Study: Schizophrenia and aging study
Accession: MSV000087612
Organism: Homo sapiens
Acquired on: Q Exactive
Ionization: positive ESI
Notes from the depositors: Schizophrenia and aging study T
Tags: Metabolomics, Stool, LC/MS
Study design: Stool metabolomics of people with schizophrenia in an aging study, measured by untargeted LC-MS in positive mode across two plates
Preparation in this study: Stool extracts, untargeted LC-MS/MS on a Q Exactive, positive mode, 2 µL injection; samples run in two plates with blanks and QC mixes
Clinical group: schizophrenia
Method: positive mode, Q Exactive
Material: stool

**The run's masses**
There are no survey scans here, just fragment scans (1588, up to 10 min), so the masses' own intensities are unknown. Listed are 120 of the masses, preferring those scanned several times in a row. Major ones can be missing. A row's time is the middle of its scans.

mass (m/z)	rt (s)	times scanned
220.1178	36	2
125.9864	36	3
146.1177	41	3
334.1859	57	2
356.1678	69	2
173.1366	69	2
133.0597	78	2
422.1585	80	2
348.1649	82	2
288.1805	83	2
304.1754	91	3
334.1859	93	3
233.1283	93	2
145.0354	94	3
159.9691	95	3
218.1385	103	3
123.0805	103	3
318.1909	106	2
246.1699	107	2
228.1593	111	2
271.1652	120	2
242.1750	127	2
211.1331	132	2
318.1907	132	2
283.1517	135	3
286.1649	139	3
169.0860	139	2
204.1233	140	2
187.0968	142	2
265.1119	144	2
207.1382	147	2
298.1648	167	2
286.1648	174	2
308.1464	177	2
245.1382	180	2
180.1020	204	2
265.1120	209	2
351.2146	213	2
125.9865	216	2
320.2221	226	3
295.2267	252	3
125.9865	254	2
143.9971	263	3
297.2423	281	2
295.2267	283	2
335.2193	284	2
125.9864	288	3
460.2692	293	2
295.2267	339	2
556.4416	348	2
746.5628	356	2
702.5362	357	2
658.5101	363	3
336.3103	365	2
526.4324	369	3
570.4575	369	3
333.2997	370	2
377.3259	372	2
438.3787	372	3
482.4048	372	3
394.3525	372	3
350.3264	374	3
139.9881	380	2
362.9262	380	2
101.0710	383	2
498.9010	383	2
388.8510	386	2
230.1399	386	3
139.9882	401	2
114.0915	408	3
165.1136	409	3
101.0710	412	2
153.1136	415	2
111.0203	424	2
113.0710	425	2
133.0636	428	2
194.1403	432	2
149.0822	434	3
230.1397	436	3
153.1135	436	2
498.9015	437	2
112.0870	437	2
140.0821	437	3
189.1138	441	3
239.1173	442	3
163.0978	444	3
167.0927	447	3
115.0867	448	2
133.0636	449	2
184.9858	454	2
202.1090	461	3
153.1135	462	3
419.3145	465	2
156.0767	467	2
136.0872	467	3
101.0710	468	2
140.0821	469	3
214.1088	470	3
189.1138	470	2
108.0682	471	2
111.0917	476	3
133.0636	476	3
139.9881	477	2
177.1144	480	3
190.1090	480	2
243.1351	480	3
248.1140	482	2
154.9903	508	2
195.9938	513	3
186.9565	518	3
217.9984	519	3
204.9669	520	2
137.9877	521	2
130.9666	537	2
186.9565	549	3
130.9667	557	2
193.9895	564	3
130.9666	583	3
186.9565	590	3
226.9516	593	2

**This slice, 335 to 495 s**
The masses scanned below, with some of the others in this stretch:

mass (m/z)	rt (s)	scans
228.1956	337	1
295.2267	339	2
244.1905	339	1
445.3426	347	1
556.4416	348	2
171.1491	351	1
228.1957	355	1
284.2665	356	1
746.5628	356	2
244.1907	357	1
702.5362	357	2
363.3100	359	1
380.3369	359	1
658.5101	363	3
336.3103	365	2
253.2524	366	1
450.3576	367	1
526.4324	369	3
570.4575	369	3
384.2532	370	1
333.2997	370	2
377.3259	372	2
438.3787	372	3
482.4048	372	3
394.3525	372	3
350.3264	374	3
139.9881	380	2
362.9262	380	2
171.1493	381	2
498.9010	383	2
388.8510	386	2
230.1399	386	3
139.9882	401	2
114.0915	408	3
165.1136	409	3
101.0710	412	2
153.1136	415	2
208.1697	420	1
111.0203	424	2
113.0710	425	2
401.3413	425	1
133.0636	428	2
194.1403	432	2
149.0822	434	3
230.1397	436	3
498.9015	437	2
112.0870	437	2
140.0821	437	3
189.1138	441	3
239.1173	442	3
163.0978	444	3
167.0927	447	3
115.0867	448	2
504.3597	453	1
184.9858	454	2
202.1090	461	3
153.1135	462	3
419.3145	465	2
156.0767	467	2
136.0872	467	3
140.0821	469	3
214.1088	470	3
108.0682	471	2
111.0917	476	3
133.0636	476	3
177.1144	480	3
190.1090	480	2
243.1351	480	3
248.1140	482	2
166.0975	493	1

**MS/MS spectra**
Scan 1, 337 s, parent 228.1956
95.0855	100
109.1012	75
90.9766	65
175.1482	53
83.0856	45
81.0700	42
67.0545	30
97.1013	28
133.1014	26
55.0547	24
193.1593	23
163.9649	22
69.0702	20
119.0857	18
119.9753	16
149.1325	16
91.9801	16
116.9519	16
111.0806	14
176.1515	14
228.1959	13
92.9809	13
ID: Composition C13H26NO2+; not identified further.
Fragment ions:
- 55.0547 C4H7+ loss of C9H19NO2
- 67.0545 C5H7+ loss of C8H19NO2
- 69.0702 C5H9+ loss of C8H17NO2
- 81.0700 C6H9+ loss of C7H17NO2
- 83.0856 C6H11+ loss of C7H15NO2
- 95.0855 C7H11+ loss of C6H15NO2
- 97.1013 C7H13+ loss of C6H13NO2
- 109.1012 C8H13+ loss of C5H13NO2
- 111.0806 C7H11O+ loss of C6H15NO
- 119.0857 C9H11+
- 133.1014 C10H13+
- 149.1325 C11H17+
- 175.1482 C13H19+ loss of 2 H2O + NH3
- 193.1593 C13H21O+ loss of H2O + NH3
- 228.1959 precursor

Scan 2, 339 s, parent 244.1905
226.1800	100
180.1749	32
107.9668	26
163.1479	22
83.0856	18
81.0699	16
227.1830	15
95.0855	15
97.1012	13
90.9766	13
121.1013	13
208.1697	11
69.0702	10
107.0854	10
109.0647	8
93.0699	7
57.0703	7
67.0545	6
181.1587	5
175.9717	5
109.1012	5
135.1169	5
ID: Likely formula C13H25NO3 ([M+H]+, ion C13H26NO3+). Likely class: Fatty Acyls.
Chance of each structure for C13H25NO3 [M+H]+:
- 13-amino-13-oxotridecanoic acid, NC(=O)CCCCCCCCCCCC(=O)O (in silico) 21%
- something else 79%
Fragment ions:
- 57.0703 C4H9+ loss of C9H17NO3
- 67.0545 C5H7+ loss of C8H19NO3
- 69.0702 C5H9+ loss of C8H17NO3
- 81.0699 C6H9+ loss of C7H17NO3
- 83.0856 C6H11+ loss of C7H15NO3
- 93.0699 C7H9+
- 95.0855 C7H11+ loss of C6H15NO3
- 97.1012 C7H13+ loss of C6H13NO3
- 107.0854 C8H11+
- 109.0647 C7H9O+
- 109.1012 C8H13+ loss of C5H13NO3
- 121.1013 C9H13+
- 135.1169 C10H15+
- 163.1479 C12H19+
- 180.1749 C12H22N+ loss of CH2O2 + H2O
- 181.1587 C12H21O+ loss of CH5NO2
- 208.1697 C13H22NO+ loss of 2 H2O
- 226.1800 C13H24NO2+ loss of H2O

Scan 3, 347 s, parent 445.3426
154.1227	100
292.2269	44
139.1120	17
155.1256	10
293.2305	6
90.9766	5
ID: Tentative formulas, best first: C27H45N2O3+ 0.73. If right, neutral C27H44N2O3, [M+H]+. Under C27H45N2O3+: fragment formulas: 292.2269 C18H30NO2+, 154.1227 C9H16NO+, 139.1120 C9H15O+. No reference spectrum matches.

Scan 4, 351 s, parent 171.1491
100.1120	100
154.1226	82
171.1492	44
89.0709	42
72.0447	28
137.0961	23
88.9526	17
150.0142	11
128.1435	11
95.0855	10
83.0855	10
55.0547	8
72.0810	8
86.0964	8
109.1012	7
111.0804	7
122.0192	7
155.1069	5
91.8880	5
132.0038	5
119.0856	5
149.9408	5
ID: Likely formula C9H18N2O ([M+H]+, ion C9H19N2O+).
Fragment ions:
- 55.0547 C4H7+ loss of C5H12N2O
- 72.0447 C3H6NO+ loss of C6H13N
- 72.0810 C4H10N+ loss of C5H9NO
- 83.0855 C6H11+ loss of C3H8N2O
- 86.0964 C5H12N+ loss of C4H7NO
- 89.0709 C3H9N2O+ loss of C6H10
- 95.0855 C7H11+ loss of C2H8N2O
- 100.1120 C6H14N+ loss of C3H5NO
- 109.1012 C8H13+ loss of CH6N2O
- 111.0804 C7H11O+ loss of C2H8N2
- 128.1435 C8H18N+ loss of HNCO
- 154.1226 C9H16NO+ loss of NH3
- 171.1492 precursor

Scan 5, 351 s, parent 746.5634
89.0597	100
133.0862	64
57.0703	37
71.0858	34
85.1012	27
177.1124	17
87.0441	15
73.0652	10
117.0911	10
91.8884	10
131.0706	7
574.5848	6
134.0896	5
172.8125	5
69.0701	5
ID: Likely formula C37H76O13 ([M+NH4]+, ion C37H80NO13+). Likely class: Organooxygen compounds.
Fragment ions:
- 57.0703 C4H9+
- 69.0701 C5H9+
- 71.0858 C5H11+
- 73.0652 C4H9O+
- 85.1012 C6H13+
- 87.0441 C4H7O2+
- 89.0597 C4H9O2+
- 117.0911 C6H13O2+
- 131.0706 C6H11O3+
- 133.0862 C6H13O3+
- 177.1124 C8H17O4+

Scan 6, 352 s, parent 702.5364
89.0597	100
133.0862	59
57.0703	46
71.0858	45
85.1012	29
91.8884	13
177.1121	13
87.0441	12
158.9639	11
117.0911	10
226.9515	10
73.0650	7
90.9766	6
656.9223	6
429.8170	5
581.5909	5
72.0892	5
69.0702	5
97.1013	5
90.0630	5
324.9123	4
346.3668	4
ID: Likely formula C35H72O12 ([M+NH4]+, ion C35H76NO12+). Likely class: Organooxygen compounds.
Fragment ions:
- 57.0703 C4H9+
- 69.0702 C5H9+
- 71.0858 C5H11+
- 73.0650 C4H9O+
- 85.1012 C6H13+
- 87.0441 C4H7O2+
- 89.0597 C4H9O2+
- 97.1013 C7H13+
- 117.0911 C6H13O2+
- 133.0862 C6H13O3+
- 177.1121 C8H17O4+

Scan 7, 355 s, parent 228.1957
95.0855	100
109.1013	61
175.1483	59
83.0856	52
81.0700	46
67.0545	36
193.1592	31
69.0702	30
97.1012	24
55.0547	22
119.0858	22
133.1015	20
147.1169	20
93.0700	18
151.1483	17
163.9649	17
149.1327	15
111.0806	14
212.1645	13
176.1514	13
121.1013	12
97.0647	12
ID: Composition C13H26NO2+; not identified further. Likely class: Fatty Acyls.
Fragment ions:
- 55.0547 C4H7+ loss of C9H19NO2
- 67.0545 C5H7+ loss of C8H19NO2
- 69.0702 C5H9+ loss of C8H17NO2
- 81.0700 C6H9+ loss of C7H17NO2
- 83.0856 C6H11+ loss of C7H15NO2
- 93.0700 C7H9+
- 95.0855 C7H11+ loss of C6H15NO2
- 97.0647 C6H9O+ loss of C7H17NO
- 97.1012 C7H13+ loss of C6H13NO2
- 109.1013 C8H13+ loss of C5H13NO2
- 111.0806 C7H11O+ loss of C6H15NO
- 119.0858 C9H11+
- 121.1013 C9H13+
- 133.1015 C10H13+
- 147.1169 C11H15+
- 149.1327 C11H17+
- 151.1483 C11H19+ loss of C2H7NO2
- 175.1483 C13H19+ loss of 2 H2O + NH3
- 193.1592 C13H21O+ loss of H2O + NH3
- 212.1645 C12H22NO2+ loss of CH4

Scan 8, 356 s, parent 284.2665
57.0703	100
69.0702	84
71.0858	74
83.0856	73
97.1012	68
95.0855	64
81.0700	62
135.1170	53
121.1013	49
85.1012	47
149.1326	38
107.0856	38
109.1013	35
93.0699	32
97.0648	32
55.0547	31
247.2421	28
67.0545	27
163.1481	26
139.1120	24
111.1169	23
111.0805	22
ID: Composition C18H35O2+; not identified further. The selected precursor is its M+1 isotope peak.

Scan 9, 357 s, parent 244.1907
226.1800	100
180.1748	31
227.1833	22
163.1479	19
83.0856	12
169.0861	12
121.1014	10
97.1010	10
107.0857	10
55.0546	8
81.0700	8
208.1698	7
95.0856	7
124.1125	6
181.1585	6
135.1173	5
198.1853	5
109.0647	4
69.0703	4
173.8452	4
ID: Likely formula C13H25NO3 ([M+H]+, ion C13H26NO3+). Likely class: Fatty Acyls.
Chance of each structure for C13H25NO3 [M+H]+:
- 13-amino-13-oxotridecanoic acid, NC(=O)CCCCCCCCCCCC(=O)O (in silico) 21%
- something else 79%
Fragment ions:
- 55.0546 C4H7+ loss of C9H19NO3
- 69.0703 C5H9+ loss of C8H17NO3
- 81.0700 C6H9+ loss of C7H17NO3
- 83.0856 C6H11+ loss of C7H15NO3
- 95.0856 C7H11+ loss of C6H15NO3
- 97.1010 C7H13+ loss of C6H13NO3
- 107.0857 C8H11+
- 109.0647 C7H9O+
- 121.1014 C9H13+
- 124.1125 C8H14N+ loss of C5H12O3
- 135.1173 C10H15+
- 163.1479 C12H19+
- 180.1748 C12H22N+ loss of CH2O2 + H2O
- 181.1585 C12H21O+ loss of CH5NO2
- 198.1853 C12H24NO+ loss of CH2O2
- 208.1698 C13H22NO+ loss of 2 H2O
- 226.1800 C13H24NO2+ loss of H2O

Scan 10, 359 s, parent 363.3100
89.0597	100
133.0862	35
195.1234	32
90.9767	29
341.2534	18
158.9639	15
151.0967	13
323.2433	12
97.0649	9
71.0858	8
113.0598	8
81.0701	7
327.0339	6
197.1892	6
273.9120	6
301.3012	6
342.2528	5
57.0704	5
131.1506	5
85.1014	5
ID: Likely formula C20H42O5 ([M+H]+, ion C20H43O5+).
Fragment ions:
- 57.0704 C4H9+
- 71.0858 C5H11+
- 81.0701 C6H9+
- 85.1014 C6H13+
- 97.0649 C6H9O+
- 113.0598 C6H9O2+
- 151.0967 C6H15O4+
- 195.1234 C8H19O5+ loss of C12H24
- 197.1892 C13H25O+

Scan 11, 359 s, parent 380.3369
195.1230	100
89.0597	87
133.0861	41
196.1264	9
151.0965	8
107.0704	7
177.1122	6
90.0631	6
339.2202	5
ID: Appears at about the same time as scan 10, and together they fit one molecule, C20H42O5, as [M+H]+ there and [M+NH4]+ here. [M+NH4]+ of C20H42O5; a weak lead is 3,6,9,12-Tetraoxatetracosan-1-ol, CCCCCCCCCCCCOCCOCCOCCOCCO or something close to it. Likely class: Organooxygen compounds.
Fragment ions:
- 107.0704 C4H11O3+
- 151.0965 C6H15O4+
- 195.1230 C8H19O5+ loss of C12H27N

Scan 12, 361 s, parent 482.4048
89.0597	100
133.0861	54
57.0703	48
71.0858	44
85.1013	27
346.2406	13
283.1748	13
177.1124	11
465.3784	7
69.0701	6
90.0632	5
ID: Likely formula C25H52O7 ([M+NH4]+, ion C25H56NO7+).
Fragment ions:
- 57.0703 C4H9+
- 69.0701 C5H9+
- 71.0858 C5H11+
- 85.1013 C6H13+
- 283.1748 C12H27O7+ loss of C13H29N
- 465.3784 C25H53O7+ loss of NH3

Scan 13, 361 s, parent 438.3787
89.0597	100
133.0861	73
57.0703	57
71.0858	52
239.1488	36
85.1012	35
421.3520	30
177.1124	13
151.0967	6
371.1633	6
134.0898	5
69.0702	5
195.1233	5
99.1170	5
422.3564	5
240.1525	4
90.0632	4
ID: Likely formula C23H48O6 ([M+NH4]+, ion C23H52NO6+).
Fragment ions:
- 57.0703 C4H9+
- 69.0702 C5H9+
- 71.0858 C5H11+
- 85.1012 C6H13+
- 99.1170 C7H15+
- 151.0967 C6H15O4+
- 195.1233 C8H19O5+
- 239.1488 C10H23O6+ loss of C13H29N
- 421.3520 C23H49O6+ loss of NH3

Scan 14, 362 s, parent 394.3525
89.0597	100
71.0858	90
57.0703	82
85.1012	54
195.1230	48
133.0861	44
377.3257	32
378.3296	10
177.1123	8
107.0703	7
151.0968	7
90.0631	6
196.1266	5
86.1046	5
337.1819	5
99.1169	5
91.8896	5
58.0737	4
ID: Likely formula C21H44O5 ([M+NH4]+, ion C21H48NO5+). Likely class: Organooxygen compounds.
Fragment ions:
- 57.0703 C4H9+
- 71.0858 C5H11+
- 85.1012 C6H13+
- 99.1169 C7H15+
- 107.0703 C4H11O3+
- 151.0968 C6H15O4+
- 195.1230 C8H19O5+ loss of C13H29N
- 377.3257 C21H45O5+ loss of NH3

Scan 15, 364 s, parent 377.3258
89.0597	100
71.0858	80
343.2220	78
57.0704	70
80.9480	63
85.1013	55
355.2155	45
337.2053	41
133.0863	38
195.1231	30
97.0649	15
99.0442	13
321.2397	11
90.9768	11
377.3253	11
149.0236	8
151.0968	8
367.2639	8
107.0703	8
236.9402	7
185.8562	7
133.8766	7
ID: Appears at about the same time as scan 14, and the two masses fit one molecule, C21H44O5, as [M+NH4]+ there and [M+H]+ here. The ion is then C21H45O5+.
Chance of each structure for C21H44O5 [M+H]+:
- 2-[2-[2-(2-tridecoxyethoxy)ethoxy]ethoxy]ethanol, CCCCCCCCCCCCCOCCOCCOCCOCCO 50%
- 2-[2-[2-[2-(11-methyldodecoxy)ethoxy]ethoxy]ethoxy]ethanol, CC(C)CCCCCCCCCCOCCOCCOCCOCCO 3%
- something else 47%
Fragment ions:
- 57.0704 C4H9+
- 71.0858 C5H11+
- 85.1013 C6H13+
- 97.0649 C6H9O+
- 99.0442 C5H7O2+
- 107.0703 C4H11O3+
- 151.0968 C6H15O4+
- 195.1231 C8H19O5+ loss of C13H26
- 377.3253 precursor

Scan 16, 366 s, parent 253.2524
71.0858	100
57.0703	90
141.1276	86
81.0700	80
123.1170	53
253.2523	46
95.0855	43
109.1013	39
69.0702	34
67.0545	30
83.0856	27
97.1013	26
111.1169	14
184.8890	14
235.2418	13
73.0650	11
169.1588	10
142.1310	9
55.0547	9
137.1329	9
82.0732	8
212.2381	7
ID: Composition C17H33O+; not identified further. Likely class: Fatty Acyls.
Fragment ions:
- 55.0547 C4H7+ loss of C13H26O
- 57.0703 C4H9+ loss of C13H24O
- 67.0545 C5H7+ loss of C12H26O
- 69.0702 C5H9+ loss of C12H24O
- 71.0858 C5H11+ loss of C12H22O
- 73.0650 C4H9O+ loss of C13H24
- 81.0700 C6H9+ loss of C11H24O
- 83.0856 C6H11+ loss of C11H22O
- 95.0855 C7H11+ loss of C10H22O
- 97.1013 C7H13+ loss of C10H20O
- 109.1013 C8H13+ loss of C9H20O
- 111.1169 C8H15+ loss of C9H18O
- 123.1170 C9H15+ loss of C8H18O
- 137.1329 C10H17+ loss of C7H16O
- 141.1276 C9H17O+ loss of C8H16
- 169.1588 C11H21O+ loss of C6H12
- 235.2418 C17H31+ loss of H2O
- 253.2523 precursor

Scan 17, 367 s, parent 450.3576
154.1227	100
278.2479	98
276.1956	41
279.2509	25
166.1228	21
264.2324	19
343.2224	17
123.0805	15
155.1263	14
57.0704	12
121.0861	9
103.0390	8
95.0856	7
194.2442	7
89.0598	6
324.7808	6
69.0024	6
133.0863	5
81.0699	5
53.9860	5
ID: Ion formula probably C27H48NO4+.
Fragment ions:
- 57.0704 C4H9+
- 81.0699 C6H9+
- 95.0856 C7H11+
- 103.0390 C4H7O3+
- 121.0861 C5H13O3+
- 123.0805 C8H11O+
- 154.1227 C9H16NO+
- 166.1228 C10H16NO+
- 264.2324 C17H30NO+ loss of C10H18O3
- 276.1956 C17H26NO2+ loss of C10H22O2
- 278.2479 C18H32NO+ loss of C9H16O3

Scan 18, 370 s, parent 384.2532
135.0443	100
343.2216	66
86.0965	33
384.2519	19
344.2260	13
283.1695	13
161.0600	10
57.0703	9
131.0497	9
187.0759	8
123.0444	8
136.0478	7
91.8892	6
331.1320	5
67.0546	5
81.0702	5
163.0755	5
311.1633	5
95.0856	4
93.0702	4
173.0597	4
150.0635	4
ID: [M+H]+ of C24H33NO3; a weak lead is guineensine, CC(C)CNC(=O)C=CC=CCCCCCCC=Cc1ccc2c(c1)OCO2 or something close to it. Likely class: Benzodioxoles.
Fragment ions:
- 57.0703 C4H9+
- 67.0546 C5H7+
- 81.0702 C6H9+
- 86.0965 C5H12N+
- 93.0702 C7H9+
- 95.0856 C7H11+
- 123.0444 C7H7O2+
- 131.0497 C9H7O+
- 135.0443 C8H7O2+
- 161.0600 C10H9O2+
- 163.0755 C10H11O2+
- 173.0597 C11H9O2+
- 187.0759 C12H11O2+ loss of C12H23NO
- 283.1695 C19H23O2+ loss of C5H11NO
- 384.2519 precursor

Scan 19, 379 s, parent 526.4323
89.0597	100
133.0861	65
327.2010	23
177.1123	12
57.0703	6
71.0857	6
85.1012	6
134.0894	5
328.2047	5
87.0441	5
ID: Likely formula C27H56O8 ([M+NH4]+, ion C27H60NO8+). Likely class: Organooxygen compounds.
Chance of each structure for C27H56O8 [M+NH4]+:
- CCCCCCCCCCCCCOCCOCCOCCOCCOCCOCCOCCO 19%
- CCCCCCCCCCCC(C)OCCOCCOCCOCCOCCOCCOCCO (in silico) 10%
- something else 71%
Fragment ions:
- 57.0703 C4H9+
- 71.0857 C5H11+
- 85.1012 C6H13+
- 87.0441 C4H7O2+
- 327.2010 C14H31O8+ loss of C13H29N

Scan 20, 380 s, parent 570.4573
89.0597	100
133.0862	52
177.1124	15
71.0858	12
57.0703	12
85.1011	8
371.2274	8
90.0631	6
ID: Likely formula C29H60O9 ([M+NH4]+, ion C29H64NO9+). Likely class: Organooxygen compounds.
Chance of each structure for C29H60O9 [M+NH4]+:
- CCCCCCCCCCCC(C)OCCOCCOCCOCCOCCOCCOCCOCCO 26%
- CCCCCCCCCCCCCOCCOCCOCCOCCOCCOCCOCCOCCO 14%
- CCCCCCCCCCC(CC)OCCOCCOCCOCCOCCOCCOCCOCCO (in silico) 4%
- CCCCCCC(CCCCCC)OCCOCCOCCOCCOCCOCCOCCOCCO (in silico) 3%
- something else 53%
Fragment ions:
- 57.0703 C4H9+
- 71.0858 C5H11+
- 85.1011 C6H13+
- 89.0597 C4H9O2+
- 133.0862 C6H13O3+
- 177.1124 C8H17O4+
- 371.2274 C16H35O9+ loss of C13H29N

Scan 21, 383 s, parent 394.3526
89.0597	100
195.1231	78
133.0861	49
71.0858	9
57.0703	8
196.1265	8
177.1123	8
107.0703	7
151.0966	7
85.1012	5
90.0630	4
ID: Likely formula C21H44O5 ([M+NH4]+, ion C21H48NO5+).
Fragment ions:
- 57.0703 C4H9+
- 71.0858 C5H11+
- 85.1012 C6H13+
- 107.0703 C4H11O3+
- 151.0966 C6H15O4+
- 195.1231 C8H19O5+ loss of C13H29N

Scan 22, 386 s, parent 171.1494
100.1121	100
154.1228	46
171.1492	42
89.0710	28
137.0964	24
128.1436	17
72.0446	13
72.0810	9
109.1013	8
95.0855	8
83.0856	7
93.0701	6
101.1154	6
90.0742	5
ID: Likely formula C9H18N2O ([M+H]+, ion C9H19N2O+).
Fragment ions:
- 72.0446 C3H6NO+ loss of C6H13N
- 72.0810 C4H10N+ loss of C5H9NO
- 83.0856 C6H11+ loss of C3H8N2O
- 89.0710 C3H9N2O+ loss of C6H10
- 93.0701 C7H9+
- 95.0855 C7H11+ loss of C2H8N2O
- 100.1121 C6H14N+ loss of C3H5NO
- 109.1013 C8H13+ loss of CH6N2O
- 128.1436 C8H18N+ loss of HNCO
- 154.1228 C9H16NO+ loss of NH3
- 171.1492 precursor

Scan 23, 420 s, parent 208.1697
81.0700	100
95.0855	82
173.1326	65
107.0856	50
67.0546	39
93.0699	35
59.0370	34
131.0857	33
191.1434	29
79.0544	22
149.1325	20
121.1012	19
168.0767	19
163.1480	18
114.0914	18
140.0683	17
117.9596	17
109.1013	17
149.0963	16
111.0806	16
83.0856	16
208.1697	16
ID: Composition C13H22NO+; not identified further.
Fragment ions:
- 67.0546 C5H7+ loss of C8H15NO
- 79.0544 C6H7+ loss of C7H15NO
- 81.0700 C6H9+ loss of C7H13NO
- 83.0856 C6H11+ loss of C7H11NO
- 93.0699 C7H9+ loss of C6H13NO
- 95.0855 C7H11+ loss of C6H11NO
- 107.0856 C8H11+ loss of C5H11NO
- 109.1013 C8H13+ loss of C5H9NO
- 111.0806 C7H11O+ loss of C6H11N
- 114.0914 C6H12NO+ loss of C7H10
- 121.1012 C9H13+ loss of C4H9NO
- 131.0857 C10H11+
- 149.0963 C10H13O+ loss of C3H9N
- 149.1325 C11H17+ loss of C2H5NO
- 163.1480 C12H19+ loss of CH3NO
- 173.1326 C13H17+ loss of H2O + NH3
- 191.1434 C13H19O+ loss of NH3
- 208.1697 precursor

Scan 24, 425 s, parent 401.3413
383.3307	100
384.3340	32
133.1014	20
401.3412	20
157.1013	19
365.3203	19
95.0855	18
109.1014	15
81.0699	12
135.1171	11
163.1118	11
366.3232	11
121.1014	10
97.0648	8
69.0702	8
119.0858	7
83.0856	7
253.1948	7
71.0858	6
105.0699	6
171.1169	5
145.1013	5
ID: Likely formula C27H44O2 ([M+H]+, ion C27H45O2+).
Chance of each structure for C27H44O2 [M+H]+:
- cholesta-5,7-dien-3beta,25-diol, CC(CCCC(C)(C)O)C1CCC2C3=CC=C4CC(O)CCC4(C)C3CCC21C 5%
- alfacalcidol, C=C1C(=CC=C2CCCC3(C)C2CCC3C(C)CCCC(C)C)CC(O)CC1O 4%
- CC(C)CCCC(C)C1CCC2C3=C(C(=O)CC21C)C1(C)CCC(O)CC1CC3 4%
- something else 87%
Fragment ions:
- 69.0702 C5H9+
- 71.0858 C5H11+
- 81.0699 C6H9+
- 83.0856 C6H11+
- 95.0855 C7H11+
- 97.0648 C6H9O+
- 105.0699 C8H9+
- 109.1014 C8H13+
- 119.0858 C9H11+
- 121.1014 C9H13+
- 133.1014 C10H13+
- 135.1171 C10H15+
- 145.1013 C11H13+
- 157.1013 C12H13+
- 163.1118 C11H15O+
- 171.1169 C13H15+
- 365.3203 C27H41+ loss of 2 H2O
- 383.3307 C27H43O+ loss of H2O
- 401.3412 precursor

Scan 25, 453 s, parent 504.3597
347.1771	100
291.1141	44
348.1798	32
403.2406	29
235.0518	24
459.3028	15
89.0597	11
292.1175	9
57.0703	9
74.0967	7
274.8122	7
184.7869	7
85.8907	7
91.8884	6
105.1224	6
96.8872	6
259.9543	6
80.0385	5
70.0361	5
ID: Losses from the precursor: C2H7N to 459.3028. Small ions: 89.0597 C4H9O2+, 74.0967 C4H12N+, 57.0703 C4H9+. Formula: undetermined. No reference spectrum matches.

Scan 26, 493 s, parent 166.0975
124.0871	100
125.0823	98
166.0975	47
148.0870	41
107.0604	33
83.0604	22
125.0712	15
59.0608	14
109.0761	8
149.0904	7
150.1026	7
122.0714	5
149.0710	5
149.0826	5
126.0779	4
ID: Composition C8H12N3O+; not identified further.
Fragment ions:
- 59.0608 C2H7N2+ loss of C6H5NO
- 83.0604 C4H7N2+ loss of C4H5NO
- 107.0604 C6H7N2+ loss of C2H5NO
- 109.0761 C6H9N2+ loss of C2H3NO
- 122.0714 C6H8N3+ loss of C2H4O
- 124.0871 C6H10N3+ loss of C2H2O
- 125.0712 C6H9N2O+ loss of C2H3N
- 148.0870 C8H10N3+ loss of H2O
- 149.0710 C8H9N2O+ loss of NH3
- 166.0975 precursor

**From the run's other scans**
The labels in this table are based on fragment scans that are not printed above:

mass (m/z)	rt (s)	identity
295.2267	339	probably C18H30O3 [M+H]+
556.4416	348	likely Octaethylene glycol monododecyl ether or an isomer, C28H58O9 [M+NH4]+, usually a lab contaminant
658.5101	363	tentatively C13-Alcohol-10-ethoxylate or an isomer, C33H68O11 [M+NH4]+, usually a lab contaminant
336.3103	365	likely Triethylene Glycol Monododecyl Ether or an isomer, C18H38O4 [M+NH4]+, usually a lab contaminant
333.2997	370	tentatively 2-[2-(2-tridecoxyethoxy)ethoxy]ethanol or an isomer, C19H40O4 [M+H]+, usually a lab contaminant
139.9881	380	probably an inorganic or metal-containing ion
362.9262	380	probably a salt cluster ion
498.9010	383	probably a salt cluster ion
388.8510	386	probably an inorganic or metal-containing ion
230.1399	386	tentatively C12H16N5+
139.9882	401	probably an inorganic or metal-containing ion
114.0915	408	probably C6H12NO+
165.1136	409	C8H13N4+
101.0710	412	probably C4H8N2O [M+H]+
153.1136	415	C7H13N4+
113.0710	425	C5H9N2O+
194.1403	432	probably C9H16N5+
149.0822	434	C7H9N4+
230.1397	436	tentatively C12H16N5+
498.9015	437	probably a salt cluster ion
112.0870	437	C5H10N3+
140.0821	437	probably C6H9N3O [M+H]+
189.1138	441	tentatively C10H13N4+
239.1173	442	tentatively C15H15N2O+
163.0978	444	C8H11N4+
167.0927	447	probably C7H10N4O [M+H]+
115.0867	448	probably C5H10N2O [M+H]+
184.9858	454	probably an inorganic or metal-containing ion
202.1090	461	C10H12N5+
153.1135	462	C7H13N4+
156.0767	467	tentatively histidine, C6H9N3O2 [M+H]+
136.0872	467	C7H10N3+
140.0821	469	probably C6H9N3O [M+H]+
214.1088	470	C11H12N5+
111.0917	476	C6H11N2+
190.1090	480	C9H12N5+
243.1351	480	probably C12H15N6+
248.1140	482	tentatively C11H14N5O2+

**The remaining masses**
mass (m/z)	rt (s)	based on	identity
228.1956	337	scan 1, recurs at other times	C13H26NO2+ (perhaps background, or a peak's tail)
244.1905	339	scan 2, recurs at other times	probably C13H25NO3 [M+H]+ (perhaps background, or a peak's tail)
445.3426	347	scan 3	unassigned
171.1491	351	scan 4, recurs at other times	probably C9H18N2O [M+H]+ (perhaps background, or a peak's tail)
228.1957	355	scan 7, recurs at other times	C13H26NO2+ (perhaps background, or a peak's tail)
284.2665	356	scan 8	perhaps an isotope peak of C18H35O2+
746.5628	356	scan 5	probably C37H76O13 [M+NH4]+
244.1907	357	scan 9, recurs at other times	probably C13H25NO3 [M+H]+ (perhaps background, or a peak's tail)
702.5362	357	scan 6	probably C35H72O12 [M+NH4]+
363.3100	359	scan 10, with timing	probably [M+H]+ of the molecule that gives 380.3369 (tentatively 3,6,9,12-Tetraoxatetracosan-1-ol or an isomer), usually a lab contaminant
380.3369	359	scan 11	tentatively 3,6,9,12-Tetraoxatetracosan-1-ol or an isomer, C20H42O5 [M+NH4]+, usually a lab contaminant
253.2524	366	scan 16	C17H33O+
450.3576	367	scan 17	tentatively C27H48NO4+
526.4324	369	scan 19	probably C27H56O8 [M+NH4]+, in a PEG-type series, so probably a contaminant
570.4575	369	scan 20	probably C29H60O9 [M+NH4]+, in a PEG-type series, so probably a contaminant
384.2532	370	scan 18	tentatively guineensine or an isomer, C24H33NO3 [M+H]+
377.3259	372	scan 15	probably C21H44O5 [M+H]+
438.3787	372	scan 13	probably C23H48O6 [M+NH4]+, in a PEG-type series, so probably a contaminant
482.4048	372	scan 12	probably C25H52O7 [M+NH4]+, in a PEG-type series, so probably a contaminant
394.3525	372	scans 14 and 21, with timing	probably [M+NH4]+ of the molecule that gives 377.3259 (C21H44O5)
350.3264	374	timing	probably [M+NH4]+ of the molecule that gives 333.2997 (tentatively 2-[2-(2-tridecoxyethoxy)ethoxy]ethanol or an isomer), usually a lab contaminant
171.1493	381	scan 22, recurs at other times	probably C9H18N2O [M+H]+ (perhaps background, or a peak's tail)
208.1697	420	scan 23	C13H22NO+
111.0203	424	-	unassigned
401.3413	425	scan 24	probably C27H44O2 [M+H]+
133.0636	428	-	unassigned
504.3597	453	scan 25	unassigned
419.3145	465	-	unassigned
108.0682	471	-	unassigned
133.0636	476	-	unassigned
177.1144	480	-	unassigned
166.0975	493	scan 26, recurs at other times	C8H12N3O+ (perhaps background, or a peak's tail)

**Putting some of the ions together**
- At 359 s, 2 masses probably come from one molecule, tentatively 3,6,9,12-Tetraoxatetracosan-1-ol or an isomer (C20H42O5), usually a lab contaminant: 380.3369 [M+NH4]+ and 363.3100 [M+H]+.
- At 370 s, 2 masses probably come from one molecule, tentatively 2-[2-(2-tridecoxyethoxy)ethoxy]ethanol or an isomer (C19H40O4), usually a lab contaminant: 333.2997 [M+H]+ and 350.3264 [M+NH4]+.
- At 372 s, 2 masses probably come from one molecule, C21H44O5: 377.3259 [M+H]+ and 394.3525 [M+NH4]+.